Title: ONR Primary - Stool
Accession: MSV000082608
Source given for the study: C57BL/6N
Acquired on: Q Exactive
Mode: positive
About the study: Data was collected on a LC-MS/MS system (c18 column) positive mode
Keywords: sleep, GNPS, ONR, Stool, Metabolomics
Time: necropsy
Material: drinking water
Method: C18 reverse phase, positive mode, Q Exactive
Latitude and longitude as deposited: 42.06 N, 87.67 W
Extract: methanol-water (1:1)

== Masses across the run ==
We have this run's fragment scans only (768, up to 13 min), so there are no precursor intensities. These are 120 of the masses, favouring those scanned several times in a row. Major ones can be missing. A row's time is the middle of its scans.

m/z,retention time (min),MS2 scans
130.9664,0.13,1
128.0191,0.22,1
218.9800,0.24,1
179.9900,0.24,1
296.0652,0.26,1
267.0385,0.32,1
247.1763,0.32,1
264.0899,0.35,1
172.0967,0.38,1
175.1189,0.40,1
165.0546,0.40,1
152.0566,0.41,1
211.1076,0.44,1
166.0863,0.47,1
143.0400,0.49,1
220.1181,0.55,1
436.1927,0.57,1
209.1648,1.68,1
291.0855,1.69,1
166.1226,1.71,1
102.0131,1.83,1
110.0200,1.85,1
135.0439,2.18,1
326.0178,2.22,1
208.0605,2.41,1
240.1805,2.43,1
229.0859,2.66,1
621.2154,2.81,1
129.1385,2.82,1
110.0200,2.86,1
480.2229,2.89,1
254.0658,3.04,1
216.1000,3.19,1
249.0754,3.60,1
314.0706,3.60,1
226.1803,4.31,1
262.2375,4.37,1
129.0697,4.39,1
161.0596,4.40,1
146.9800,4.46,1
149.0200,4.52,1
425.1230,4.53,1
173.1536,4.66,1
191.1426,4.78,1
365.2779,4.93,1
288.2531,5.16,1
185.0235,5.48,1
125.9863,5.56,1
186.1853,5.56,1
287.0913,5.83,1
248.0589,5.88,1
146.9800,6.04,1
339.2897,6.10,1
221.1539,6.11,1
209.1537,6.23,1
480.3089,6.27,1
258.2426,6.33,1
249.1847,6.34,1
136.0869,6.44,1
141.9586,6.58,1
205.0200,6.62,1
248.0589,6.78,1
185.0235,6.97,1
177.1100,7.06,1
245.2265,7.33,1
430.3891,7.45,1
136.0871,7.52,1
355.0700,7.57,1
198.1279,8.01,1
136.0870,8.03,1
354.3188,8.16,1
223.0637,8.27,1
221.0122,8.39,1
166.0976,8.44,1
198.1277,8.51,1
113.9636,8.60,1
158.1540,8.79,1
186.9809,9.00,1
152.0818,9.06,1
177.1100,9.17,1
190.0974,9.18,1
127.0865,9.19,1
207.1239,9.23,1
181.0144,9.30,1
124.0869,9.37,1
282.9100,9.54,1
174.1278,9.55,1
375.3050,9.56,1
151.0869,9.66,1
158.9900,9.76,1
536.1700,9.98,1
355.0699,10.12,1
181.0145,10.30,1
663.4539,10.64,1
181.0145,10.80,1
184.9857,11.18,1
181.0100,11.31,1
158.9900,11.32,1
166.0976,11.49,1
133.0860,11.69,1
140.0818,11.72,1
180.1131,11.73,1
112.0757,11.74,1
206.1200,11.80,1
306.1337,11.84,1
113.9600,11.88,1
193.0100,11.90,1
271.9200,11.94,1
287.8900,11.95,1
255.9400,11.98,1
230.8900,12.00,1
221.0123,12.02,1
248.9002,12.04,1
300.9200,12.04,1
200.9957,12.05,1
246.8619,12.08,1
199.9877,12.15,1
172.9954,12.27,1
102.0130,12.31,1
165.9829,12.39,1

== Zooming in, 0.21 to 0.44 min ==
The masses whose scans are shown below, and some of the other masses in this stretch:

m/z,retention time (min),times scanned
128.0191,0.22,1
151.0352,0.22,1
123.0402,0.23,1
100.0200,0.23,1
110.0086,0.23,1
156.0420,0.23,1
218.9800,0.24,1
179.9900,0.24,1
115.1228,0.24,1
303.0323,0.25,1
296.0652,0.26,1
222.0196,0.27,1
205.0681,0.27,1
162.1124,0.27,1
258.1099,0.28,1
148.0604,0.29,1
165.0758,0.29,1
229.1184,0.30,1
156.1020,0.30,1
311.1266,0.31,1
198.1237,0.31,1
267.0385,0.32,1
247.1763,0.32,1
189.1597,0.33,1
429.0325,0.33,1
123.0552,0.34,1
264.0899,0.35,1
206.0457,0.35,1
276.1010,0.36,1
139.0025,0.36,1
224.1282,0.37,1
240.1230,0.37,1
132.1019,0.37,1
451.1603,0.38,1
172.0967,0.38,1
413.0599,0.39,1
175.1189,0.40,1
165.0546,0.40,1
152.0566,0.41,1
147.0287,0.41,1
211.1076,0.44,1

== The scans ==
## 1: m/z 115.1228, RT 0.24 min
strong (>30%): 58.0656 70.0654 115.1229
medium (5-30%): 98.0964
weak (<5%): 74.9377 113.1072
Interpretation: The ion is C6H15N2+. Estimated probability 1.00.
Assigned peaks: 115.1229 = precursor; 98.0964 = C6H12N+ (NH3 lost); 70.0654 = C4H8N+ (C2H7N lost); 58.0656 = C3H8N+ (C3H7N lost)

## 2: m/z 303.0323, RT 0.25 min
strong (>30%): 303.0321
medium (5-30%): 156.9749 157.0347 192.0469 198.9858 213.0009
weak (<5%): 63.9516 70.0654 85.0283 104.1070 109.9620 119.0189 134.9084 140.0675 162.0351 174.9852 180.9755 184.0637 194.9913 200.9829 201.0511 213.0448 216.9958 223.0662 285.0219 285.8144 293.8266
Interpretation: Mass differences fit H2O to 285.0219, HPO3 to 223.0662, C6H10O4 to 156.9749. By mass alone: 85.0283 C4H5O2+, 70.0654 C4H8N+.

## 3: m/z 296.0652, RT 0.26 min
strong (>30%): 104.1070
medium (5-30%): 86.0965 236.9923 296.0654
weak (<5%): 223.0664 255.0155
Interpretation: Best structure, with high confidence: Glycero-3-phosphocholine, C[N+](C)(C)CCOP(=O)([O-])OCC(O)CO (C8H20NO6P, [M+K]+). Estimated probability 0.95. Class: Glycerophospholipids.
Assigned peaks: 296.0654 = precursor; 236.9923 = C5H11KO6P+ (piece *CCOP(=O)([O-])OCC(O)CO); 104.1070 = C5H14NO+ choline; 86.0965 = C5H12N+
Chance of each structure for C8H20NO6P [M+K]+: Glycero-3-phosphocholine, C[N+](C)(C)CCOP(=O)([O-])OCC(O)CO: 0.95; not listed: 0.05

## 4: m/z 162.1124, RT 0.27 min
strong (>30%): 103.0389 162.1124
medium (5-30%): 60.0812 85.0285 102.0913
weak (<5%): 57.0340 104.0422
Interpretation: The ion is C7H16NO3+. Estimated probability 1.00.
Assigned peaks: 162.1124 = precursor; 103.0389 = C4H7O3+ (C3H9N lost); 102.0913 = C5H12NO+ (C2H4O2 lost); 85.0285 = C4H5O2+; 60.0812 = C3H10N+

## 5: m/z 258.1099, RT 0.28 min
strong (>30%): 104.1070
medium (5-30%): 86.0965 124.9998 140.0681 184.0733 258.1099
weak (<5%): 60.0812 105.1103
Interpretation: Elutes with scan 3, and together they fit one molecule, C8H20NO6P, as [M+K]+ there and [M+H]+ here. Going by this scan only: Glycero-3-phosphocholine, C8H21NO6P, [M]+, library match (level 2). SMILES C[N+](C)(C)CCOP(=O)(O)OCC(O)CO. (Lipids and lipid-like molecules / Glycerophospholipids).
Assigned peaks: 258.1099 = precursor; 184.0733 = C5H15NO4P+ (C3H6O2 lost); 124.9998 = C2H6O4P+; 104.1070 = C5H14NO+; 86.0965 = C5H12N+; 60.0812 = C3H10N+

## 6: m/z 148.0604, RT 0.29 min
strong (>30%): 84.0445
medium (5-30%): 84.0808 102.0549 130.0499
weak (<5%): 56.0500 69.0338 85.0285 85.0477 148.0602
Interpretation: [M+H]+, C5H9NO4, NC(CCC(=O)O)C(=O)O, glutamic acid [level 2]. Compound class: Organic acids and derivatives / Carboxylic acids and derivatives.
Assigned peaks: 148.0602 = precursor; 130.0499 = C5H8NO3+ (H2O lost); 102.0549 = C4H8NO2+ (CH2O2 lost); 85.0285 = C4H5O2+ (CH5NO2 lost); 84.0445 = C4H6NO+ (CH2O2 + H2O lost); 56.0500 = C3H6N+ (C2H4O4 lost)

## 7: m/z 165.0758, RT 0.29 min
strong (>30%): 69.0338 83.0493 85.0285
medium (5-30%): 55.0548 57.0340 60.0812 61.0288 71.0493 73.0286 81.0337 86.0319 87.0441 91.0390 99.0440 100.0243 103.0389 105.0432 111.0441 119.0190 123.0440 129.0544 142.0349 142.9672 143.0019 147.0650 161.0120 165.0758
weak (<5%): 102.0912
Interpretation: The ion is C6H13O5+. Estimated probability 1.00. Class: Organooxygen compounds.
Assigned peaks: 165.0758 = precursor; 147.0650 = C6H11O4+ (H2O lost); 129.0544 = C6H9O3+ (2 H2O lost); 111.0441 = C6H7O2+ (3 H2O lost); 103.0389 = C4H7O3+ (C2H6O2 lost); 99.0440 = C5H7O2+; 91.0390 = C3H7O3+ (C3H6O2 lost); 87.0441 = C4H7O2+ (C2H6O3 lost); 85.0285 = C4H5O2+; 83.0493 = C5H7O+; 81.0337 = C5H5O+; 73.0286 = C3H5O2+ (C3H8O3 lost); 71.0493 = C4H7O+ (C2H6O4 lost); 69.0338 = C4H5O+; 61.0288 = C2H5O2+; 57.0340 = C3H5O+; 55.0548 = C4H7+

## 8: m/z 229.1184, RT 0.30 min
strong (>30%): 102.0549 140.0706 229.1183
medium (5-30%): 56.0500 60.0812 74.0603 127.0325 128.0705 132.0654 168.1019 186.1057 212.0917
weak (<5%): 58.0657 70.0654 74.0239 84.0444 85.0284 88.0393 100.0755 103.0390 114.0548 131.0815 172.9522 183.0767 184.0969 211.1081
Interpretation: Likely formula C10H16N2O4 ([M+H]+, ion C10H17N2O4+). Estimated probability 0.89. Class: Carboxylic acids and derivatives.
Assigned peaks: 229.1183 = precursor; 212.0917 = C10H14NO4+ (NH3 lost); 184.0969 = C9H14NO3+ (CH3NO lost); 183.0767 = C8H11N2O3+ (C2H6O lost); 168.1019 = C9H14NO2+ (CH3NO2 lost); 140.0706 = C7H10NO2+ (C3H7NO2 lost); 132.0654 = C5H10NO3+ (C5H7NO lost); 131.0815 = C5H11N2O2+ (C5H6O2 lost); 128.0705 = C6H10NO2+; 114.0548 = C5H8NO2+; 103.0390 = C4H7O3+; 102.0549 = C4H8NO2+; 88.0393 = C3H6NO2+; 74.0603 = C3H8NO+; 74.0239 = C2H4NO2+; 70.0654 = C4H8N+; 60.0812 = C3H10N+; 58.0657 = C3H8N+; 56.0500 = C3H6N+
Chance of each structure for C10H16N2O4 [M+H]+: NC(CCN1CCC=C(C(=O)O)C1)C(=O)O (in silico): 0.21; not listed: 0.79

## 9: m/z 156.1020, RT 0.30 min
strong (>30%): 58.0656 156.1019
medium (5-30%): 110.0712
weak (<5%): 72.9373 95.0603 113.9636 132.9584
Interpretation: Likely formula C8H13NO2 ([M+H]+, ion C8H14NO2+). Estimated probability 0.88.
Assigned peaks: 156.1019 = precursor; 58.0656 = C3H8N+ (C5H6O2 lost)
Chance of each structure for C8H13NO2 [M+H]+: 1-ethyl-3,6-dihydro-2H-pyridine-4-carboxylic acid, CCN1CC=C(C(=O)O)CC1: 0.11; not listed: 0.89

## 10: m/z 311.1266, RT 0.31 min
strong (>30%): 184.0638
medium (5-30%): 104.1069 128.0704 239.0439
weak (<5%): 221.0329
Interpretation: By mass alone: 128.0704 C6H10NO2+, 104.1069 C5H14NO+.

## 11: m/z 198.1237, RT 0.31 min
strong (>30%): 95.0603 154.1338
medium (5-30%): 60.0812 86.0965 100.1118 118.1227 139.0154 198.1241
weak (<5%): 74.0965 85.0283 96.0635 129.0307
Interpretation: [M+H]+ of C9H15N3O2; best candidate, uncertain: Hercynine, C[N+](C)(C)C(Cc1cnc[nH]1)C(=O)[O-]. Estimated probability 0.69. Class: Carboxylic acids and derivatives.
Assigned peaks: 198.1241 = precursor; 154.1338 = C8H16N3+ (CO2 lost); 100.1118 = C6H14N+ (C3H2N2O2 lost); 95.0603 = C5H7N2+; 86.0965 = C5H12N+; 60.0812 = C3H10N+
Chance of each structure for C9H15N3O2 [M+H]+: Hercynine, C[N+](C)(C)C(Cc1cnc[nH]1)C(=O)[O-]: 0.69; not listed: 0.31

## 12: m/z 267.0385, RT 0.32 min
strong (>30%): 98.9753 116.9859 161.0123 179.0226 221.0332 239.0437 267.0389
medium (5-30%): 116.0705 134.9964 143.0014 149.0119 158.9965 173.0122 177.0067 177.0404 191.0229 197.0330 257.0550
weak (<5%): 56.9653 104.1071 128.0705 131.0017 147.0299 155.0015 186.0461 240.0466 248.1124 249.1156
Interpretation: Reads as metal adduct ion. Estimated probability 0.75.

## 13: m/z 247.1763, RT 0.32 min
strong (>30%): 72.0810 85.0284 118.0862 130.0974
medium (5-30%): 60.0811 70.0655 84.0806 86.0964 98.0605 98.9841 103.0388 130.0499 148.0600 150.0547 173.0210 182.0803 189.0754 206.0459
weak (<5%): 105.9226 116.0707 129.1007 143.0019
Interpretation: By mass alone: 130.0974 C5H12N3O+, 130.0499 C5H8NO3+, 118.0862 C5H12NO2+, 98.0605 C5H8NO+, 86.0964 C5H12N+, 84.0806 C5H10N+, 72.0810 C4H10N+, 70.0655 C4H8N+, 60.0811 C3H10N+. Ranked ion formulas (unconfirmed): C10H23N4O3+ 0.20.

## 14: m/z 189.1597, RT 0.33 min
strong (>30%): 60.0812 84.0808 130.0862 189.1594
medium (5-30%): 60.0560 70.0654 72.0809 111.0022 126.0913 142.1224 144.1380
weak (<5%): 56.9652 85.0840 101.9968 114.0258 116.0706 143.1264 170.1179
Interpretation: The ion is C9H21N2O2+. Estimated probability 1.00. Class: Carboxylic acids and derivatives.
Assigned peaks: 189.1594 = precursor; 144.1380 = C8H18NO+ (CH3NO lost); 142.1224 = C8H16NO+ (CH5NO lost); 130.0862 = C6H12NO2+ (C3H9N lost); 126.0913 = C7H12NO+; 84.0808 = C5H10N+; 72.0809 = C4H10N+; 70.0654 = C4H8N+; 60.0812 = C3H10N+

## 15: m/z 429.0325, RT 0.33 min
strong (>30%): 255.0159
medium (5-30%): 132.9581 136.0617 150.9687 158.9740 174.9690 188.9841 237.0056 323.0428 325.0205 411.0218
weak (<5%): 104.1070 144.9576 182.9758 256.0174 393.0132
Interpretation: By mass alone: 136.0617 C5H6N5+.

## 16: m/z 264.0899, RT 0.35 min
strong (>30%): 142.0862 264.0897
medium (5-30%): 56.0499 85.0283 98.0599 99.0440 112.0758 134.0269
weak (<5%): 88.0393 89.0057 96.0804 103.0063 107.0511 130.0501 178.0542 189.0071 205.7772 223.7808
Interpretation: Tentative composition C10H18NO5S+. This ion alone may not settle the call. Estimated probability 0.75.
Assigned peaks: 264.0897 = precursor; 142.0862 = C7H12NO2+; 134.0269 = C4H8NO2S+; 130.0501 = C5H8NO3+; 112.0758 = C6H10NO+; 99.0440 = C5H7O2+; 98.0599 = C5H8NO+; 96.0804 = C6H10N+; 89.0057 = C3H5OS+; 88.0393 = C3H6NO2+; 85.0283 = C4H5O2+; 56.0499 = C3H6N+

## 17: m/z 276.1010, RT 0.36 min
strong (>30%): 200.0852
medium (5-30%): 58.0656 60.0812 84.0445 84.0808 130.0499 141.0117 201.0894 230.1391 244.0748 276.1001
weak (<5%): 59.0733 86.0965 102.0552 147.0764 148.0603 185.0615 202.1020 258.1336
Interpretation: Mass differences fit CH4O to 244.0748. Ranked ion formulas (unconfirmed): C10H18N3O4S+ 0.56. If right, neutral C10H17N3O4S, [M+H]+. Under C10H18N3O4S+: fragments: 244.0748 C9H14N3O3S+, 200.0852 C8H14N3OS+, 147.0764 C5H11N2O3+, 141.0117 C5H5N2OS+, 130.0499 C5H8NO3+, 86.0965 C5H12N+, 84.0808 C5H10N+, 84.0445 C4H6NO+, 60.0812 C3H10N+, 58.0656 C3H8N+.

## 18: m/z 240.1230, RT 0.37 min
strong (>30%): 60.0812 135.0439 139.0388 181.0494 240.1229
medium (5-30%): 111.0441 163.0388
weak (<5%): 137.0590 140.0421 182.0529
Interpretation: The ion is C12H18NO4+. Estimated probability 1.00. Class: Carboxylic acids and derivatives.
Assigned peaks: 240.1229 = precursor; 181.0494 = C9H9O4+ (C3H9N lost); 163.0388 = C9H7O3+; 139.0388 = C7H7O3+; 135.0439 = C8H7O2+; 111.0441 = C6H7O2+; 60.0812 = C3H10N+

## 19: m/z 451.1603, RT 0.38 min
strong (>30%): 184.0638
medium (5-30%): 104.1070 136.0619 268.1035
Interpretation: By mass alone: 136.0619 C5H6N5+, 104.1070 C5H14NO+.

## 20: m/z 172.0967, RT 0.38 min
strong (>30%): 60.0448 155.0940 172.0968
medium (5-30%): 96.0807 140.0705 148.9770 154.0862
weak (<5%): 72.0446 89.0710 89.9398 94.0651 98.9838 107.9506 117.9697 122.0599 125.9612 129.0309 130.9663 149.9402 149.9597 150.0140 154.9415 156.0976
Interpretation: Likely formula C8H13NO3 ([M+H]+, ion C8H14NO3+). Estimated probability 0.72.
Assigned peaks: 172.0968 = precursor; 154.0862 = C8H12NO2+ (H2O lost); 140.0705 = C7H10NO2+ (CH4O lost); 96.0807 = C6H10N+ (C2H4O3 lost); 72.0446 = C3H6NO+; 60.0448 = C2H6NO+

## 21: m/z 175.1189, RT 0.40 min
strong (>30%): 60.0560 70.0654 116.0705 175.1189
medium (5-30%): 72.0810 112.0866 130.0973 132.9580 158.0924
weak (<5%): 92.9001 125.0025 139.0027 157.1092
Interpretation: [M+H]+ of Arginine (C6H14N4O2); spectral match. N=C(N)NCCCC(N)C(=O)O. (Carboxylic acids and derivatives).
Assigned peaks: 175.1189 = precursor; 158.0924 = C6H12N3O2+ (NH3 lost); 157.1092 = C6H13N4O+ (H2O lost); 130.0973 = C5H12N3O+ (CH3NO lost); 116.0705 = C5H10NO2+ (piece *CCCC(N)C(=O)O); 112.0866 = C5H10N3+ (CH5NO2 lost); 72.0810 = C4H10N+; 70.0654 = C4H8N+

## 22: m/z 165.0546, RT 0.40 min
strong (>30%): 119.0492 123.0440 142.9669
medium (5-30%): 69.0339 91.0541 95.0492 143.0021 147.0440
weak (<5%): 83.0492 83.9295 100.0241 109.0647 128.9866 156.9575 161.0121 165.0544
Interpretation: The ion is C9H9O3+. Possibly formed in the source. Estimated probability 1.00.
Assigned peaks: 165.0544 = precursor; 147.0440 = C9H7O2+ (H2O lost); 123.0440 = C7H7O2+ (C2H2O lost); 119.0492 = C8H7O+ (CH2O2 lost); 95.0492 = C6H7O+ (C3H2O2 lost); 91.0541 = C7H7+ (C2H2O3 lost); 69.0339 = C4H5O+ (C5H4O2 lost)

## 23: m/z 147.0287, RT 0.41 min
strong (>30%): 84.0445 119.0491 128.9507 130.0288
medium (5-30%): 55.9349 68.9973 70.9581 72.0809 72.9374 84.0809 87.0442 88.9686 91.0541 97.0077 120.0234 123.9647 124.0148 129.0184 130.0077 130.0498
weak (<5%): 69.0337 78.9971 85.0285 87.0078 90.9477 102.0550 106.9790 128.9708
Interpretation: Reads as inorganic or metal-containing ion. Estimated probability 0.80.

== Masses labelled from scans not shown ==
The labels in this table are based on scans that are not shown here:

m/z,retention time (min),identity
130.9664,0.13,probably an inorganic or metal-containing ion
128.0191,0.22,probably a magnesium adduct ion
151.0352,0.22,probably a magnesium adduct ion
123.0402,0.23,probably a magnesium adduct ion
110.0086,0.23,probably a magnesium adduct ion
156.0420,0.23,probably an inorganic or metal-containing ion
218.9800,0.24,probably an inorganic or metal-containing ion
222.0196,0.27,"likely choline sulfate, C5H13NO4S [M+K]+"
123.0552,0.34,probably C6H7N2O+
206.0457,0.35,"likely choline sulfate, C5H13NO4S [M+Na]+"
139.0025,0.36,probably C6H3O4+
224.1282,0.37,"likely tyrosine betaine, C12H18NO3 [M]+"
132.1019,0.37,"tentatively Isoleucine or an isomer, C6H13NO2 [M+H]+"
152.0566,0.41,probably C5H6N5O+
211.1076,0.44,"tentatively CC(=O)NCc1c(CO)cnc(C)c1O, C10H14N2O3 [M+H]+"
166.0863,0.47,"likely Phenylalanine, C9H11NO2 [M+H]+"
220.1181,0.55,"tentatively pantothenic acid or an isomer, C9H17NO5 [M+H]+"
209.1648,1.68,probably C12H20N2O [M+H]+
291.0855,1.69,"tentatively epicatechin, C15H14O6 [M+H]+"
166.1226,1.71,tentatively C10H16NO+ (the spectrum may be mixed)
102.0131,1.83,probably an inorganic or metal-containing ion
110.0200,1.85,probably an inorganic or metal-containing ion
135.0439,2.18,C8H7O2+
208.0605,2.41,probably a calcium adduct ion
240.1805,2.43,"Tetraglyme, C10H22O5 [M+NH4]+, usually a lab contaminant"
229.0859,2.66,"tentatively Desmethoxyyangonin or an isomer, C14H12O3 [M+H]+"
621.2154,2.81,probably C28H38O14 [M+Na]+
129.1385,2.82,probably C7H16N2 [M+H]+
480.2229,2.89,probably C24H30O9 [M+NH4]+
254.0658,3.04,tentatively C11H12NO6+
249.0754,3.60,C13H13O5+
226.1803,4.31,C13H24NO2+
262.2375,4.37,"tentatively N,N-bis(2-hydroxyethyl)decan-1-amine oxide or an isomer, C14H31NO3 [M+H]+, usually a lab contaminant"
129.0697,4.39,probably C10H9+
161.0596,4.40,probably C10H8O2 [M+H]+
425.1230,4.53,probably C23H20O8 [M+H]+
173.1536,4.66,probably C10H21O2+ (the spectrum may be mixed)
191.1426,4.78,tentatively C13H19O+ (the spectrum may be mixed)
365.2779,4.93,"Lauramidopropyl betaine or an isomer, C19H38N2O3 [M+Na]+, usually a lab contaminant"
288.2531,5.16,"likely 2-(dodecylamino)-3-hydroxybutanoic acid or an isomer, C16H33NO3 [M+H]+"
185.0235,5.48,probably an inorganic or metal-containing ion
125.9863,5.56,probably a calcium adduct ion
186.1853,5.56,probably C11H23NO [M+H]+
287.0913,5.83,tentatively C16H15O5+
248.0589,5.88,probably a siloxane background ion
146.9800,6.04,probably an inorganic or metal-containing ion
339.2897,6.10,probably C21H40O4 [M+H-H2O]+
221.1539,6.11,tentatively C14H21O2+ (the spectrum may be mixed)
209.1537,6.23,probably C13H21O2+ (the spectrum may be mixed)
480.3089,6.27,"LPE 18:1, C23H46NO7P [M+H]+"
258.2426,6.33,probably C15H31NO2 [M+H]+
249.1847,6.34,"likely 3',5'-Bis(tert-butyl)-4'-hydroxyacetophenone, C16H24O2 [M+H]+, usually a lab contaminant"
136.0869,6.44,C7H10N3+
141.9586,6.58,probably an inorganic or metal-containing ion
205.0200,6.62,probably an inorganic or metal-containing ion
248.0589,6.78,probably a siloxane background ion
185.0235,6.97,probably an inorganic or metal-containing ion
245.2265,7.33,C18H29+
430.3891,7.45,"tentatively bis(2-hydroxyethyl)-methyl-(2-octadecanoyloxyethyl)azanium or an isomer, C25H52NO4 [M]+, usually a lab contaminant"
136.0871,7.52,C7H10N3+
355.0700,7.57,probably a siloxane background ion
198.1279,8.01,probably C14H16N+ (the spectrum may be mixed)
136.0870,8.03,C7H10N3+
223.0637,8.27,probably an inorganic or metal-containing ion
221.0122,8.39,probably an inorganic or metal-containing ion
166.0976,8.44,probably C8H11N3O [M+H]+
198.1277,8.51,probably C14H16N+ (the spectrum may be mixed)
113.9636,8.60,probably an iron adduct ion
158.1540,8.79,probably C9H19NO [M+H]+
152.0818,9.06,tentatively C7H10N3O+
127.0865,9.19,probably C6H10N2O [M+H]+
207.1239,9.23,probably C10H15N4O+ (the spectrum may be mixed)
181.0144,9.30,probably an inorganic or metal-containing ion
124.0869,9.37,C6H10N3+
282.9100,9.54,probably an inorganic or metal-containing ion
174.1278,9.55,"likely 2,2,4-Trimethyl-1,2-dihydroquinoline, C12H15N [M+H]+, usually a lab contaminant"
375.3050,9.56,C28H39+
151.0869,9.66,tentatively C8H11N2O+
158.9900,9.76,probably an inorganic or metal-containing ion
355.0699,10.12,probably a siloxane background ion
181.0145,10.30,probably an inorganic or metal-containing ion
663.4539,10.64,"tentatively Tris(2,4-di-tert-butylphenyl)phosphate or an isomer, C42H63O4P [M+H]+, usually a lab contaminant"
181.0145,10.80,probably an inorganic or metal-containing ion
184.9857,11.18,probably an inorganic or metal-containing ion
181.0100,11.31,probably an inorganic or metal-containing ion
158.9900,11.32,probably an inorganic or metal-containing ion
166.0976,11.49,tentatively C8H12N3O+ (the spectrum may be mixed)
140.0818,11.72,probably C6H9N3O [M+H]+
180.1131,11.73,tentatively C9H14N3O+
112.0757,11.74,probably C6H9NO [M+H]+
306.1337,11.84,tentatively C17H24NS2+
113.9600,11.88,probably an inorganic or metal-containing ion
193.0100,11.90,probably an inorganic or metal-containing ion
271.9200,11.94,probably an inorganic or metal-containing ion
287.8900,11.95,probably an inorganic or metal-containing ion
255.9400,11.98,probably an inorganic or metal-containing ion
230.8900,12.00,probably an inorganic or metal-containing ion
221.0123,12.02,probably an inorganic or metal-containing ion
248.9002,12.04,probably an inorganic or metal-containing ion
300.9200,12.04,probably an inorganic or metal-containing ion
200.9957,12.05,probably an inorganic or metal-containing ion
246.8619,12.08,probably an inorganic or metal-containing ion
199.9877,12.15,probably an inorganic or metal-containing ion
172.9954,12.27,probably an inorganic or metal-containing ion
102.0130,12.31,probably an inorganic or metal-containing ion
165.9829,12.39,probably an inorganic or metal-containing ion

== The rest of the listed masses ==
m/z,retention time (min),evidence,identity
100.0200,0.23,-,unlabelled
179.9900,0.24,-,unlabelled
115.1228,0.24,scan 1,C6H15N2+
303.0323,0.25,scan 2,unlabelled
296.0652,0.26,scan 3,"Glycero-3-phosphocholine, C8H20NO6P [M+K]+"
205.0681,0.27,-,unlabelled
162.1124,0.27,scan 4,C7H16NO3+
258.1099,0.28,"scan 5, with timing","putatively Glycero-3-phosphocholine, C8H21NO6P [M]+, though it may just be [M+H]+ of the molecule that gives 296.0652 (Glycero-3-phosphocholine)"
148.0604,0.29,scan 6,"putatively glutamic acid, C5H9NO4 [M+H]+"
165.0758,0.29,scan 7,C6H13O5+
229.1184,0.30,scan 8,probably C10H16N2O4 [M+H]+
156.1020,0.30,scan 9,probably C8H13NO2 [M+H]+
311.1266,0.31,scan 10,unlabelled
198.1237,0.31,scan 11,"tentatively Hercynine, C9H15N3O2 [M+H]+"
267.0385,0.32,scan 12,probably a metal adduct ion
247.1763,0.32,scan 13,unlabelled
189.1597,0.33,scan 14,C9H21N2O2+
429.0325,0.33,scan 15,unlabelled
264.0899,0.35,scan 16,tentatively C10H18NO5S+
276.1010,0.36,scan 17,unlabelled
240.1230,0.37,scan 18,C12H18NO4+
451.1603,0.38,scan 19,unlabelled
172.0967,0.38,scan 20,probably C8H13NO3 [M+H]+
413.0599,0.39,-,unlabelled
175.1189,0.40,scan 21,"putatively Arginine, C6H14N4O2 [M+H]+"
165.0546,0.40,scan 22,C9H9O3+
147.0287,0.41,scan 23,probably an inorganic or metal-containing ion
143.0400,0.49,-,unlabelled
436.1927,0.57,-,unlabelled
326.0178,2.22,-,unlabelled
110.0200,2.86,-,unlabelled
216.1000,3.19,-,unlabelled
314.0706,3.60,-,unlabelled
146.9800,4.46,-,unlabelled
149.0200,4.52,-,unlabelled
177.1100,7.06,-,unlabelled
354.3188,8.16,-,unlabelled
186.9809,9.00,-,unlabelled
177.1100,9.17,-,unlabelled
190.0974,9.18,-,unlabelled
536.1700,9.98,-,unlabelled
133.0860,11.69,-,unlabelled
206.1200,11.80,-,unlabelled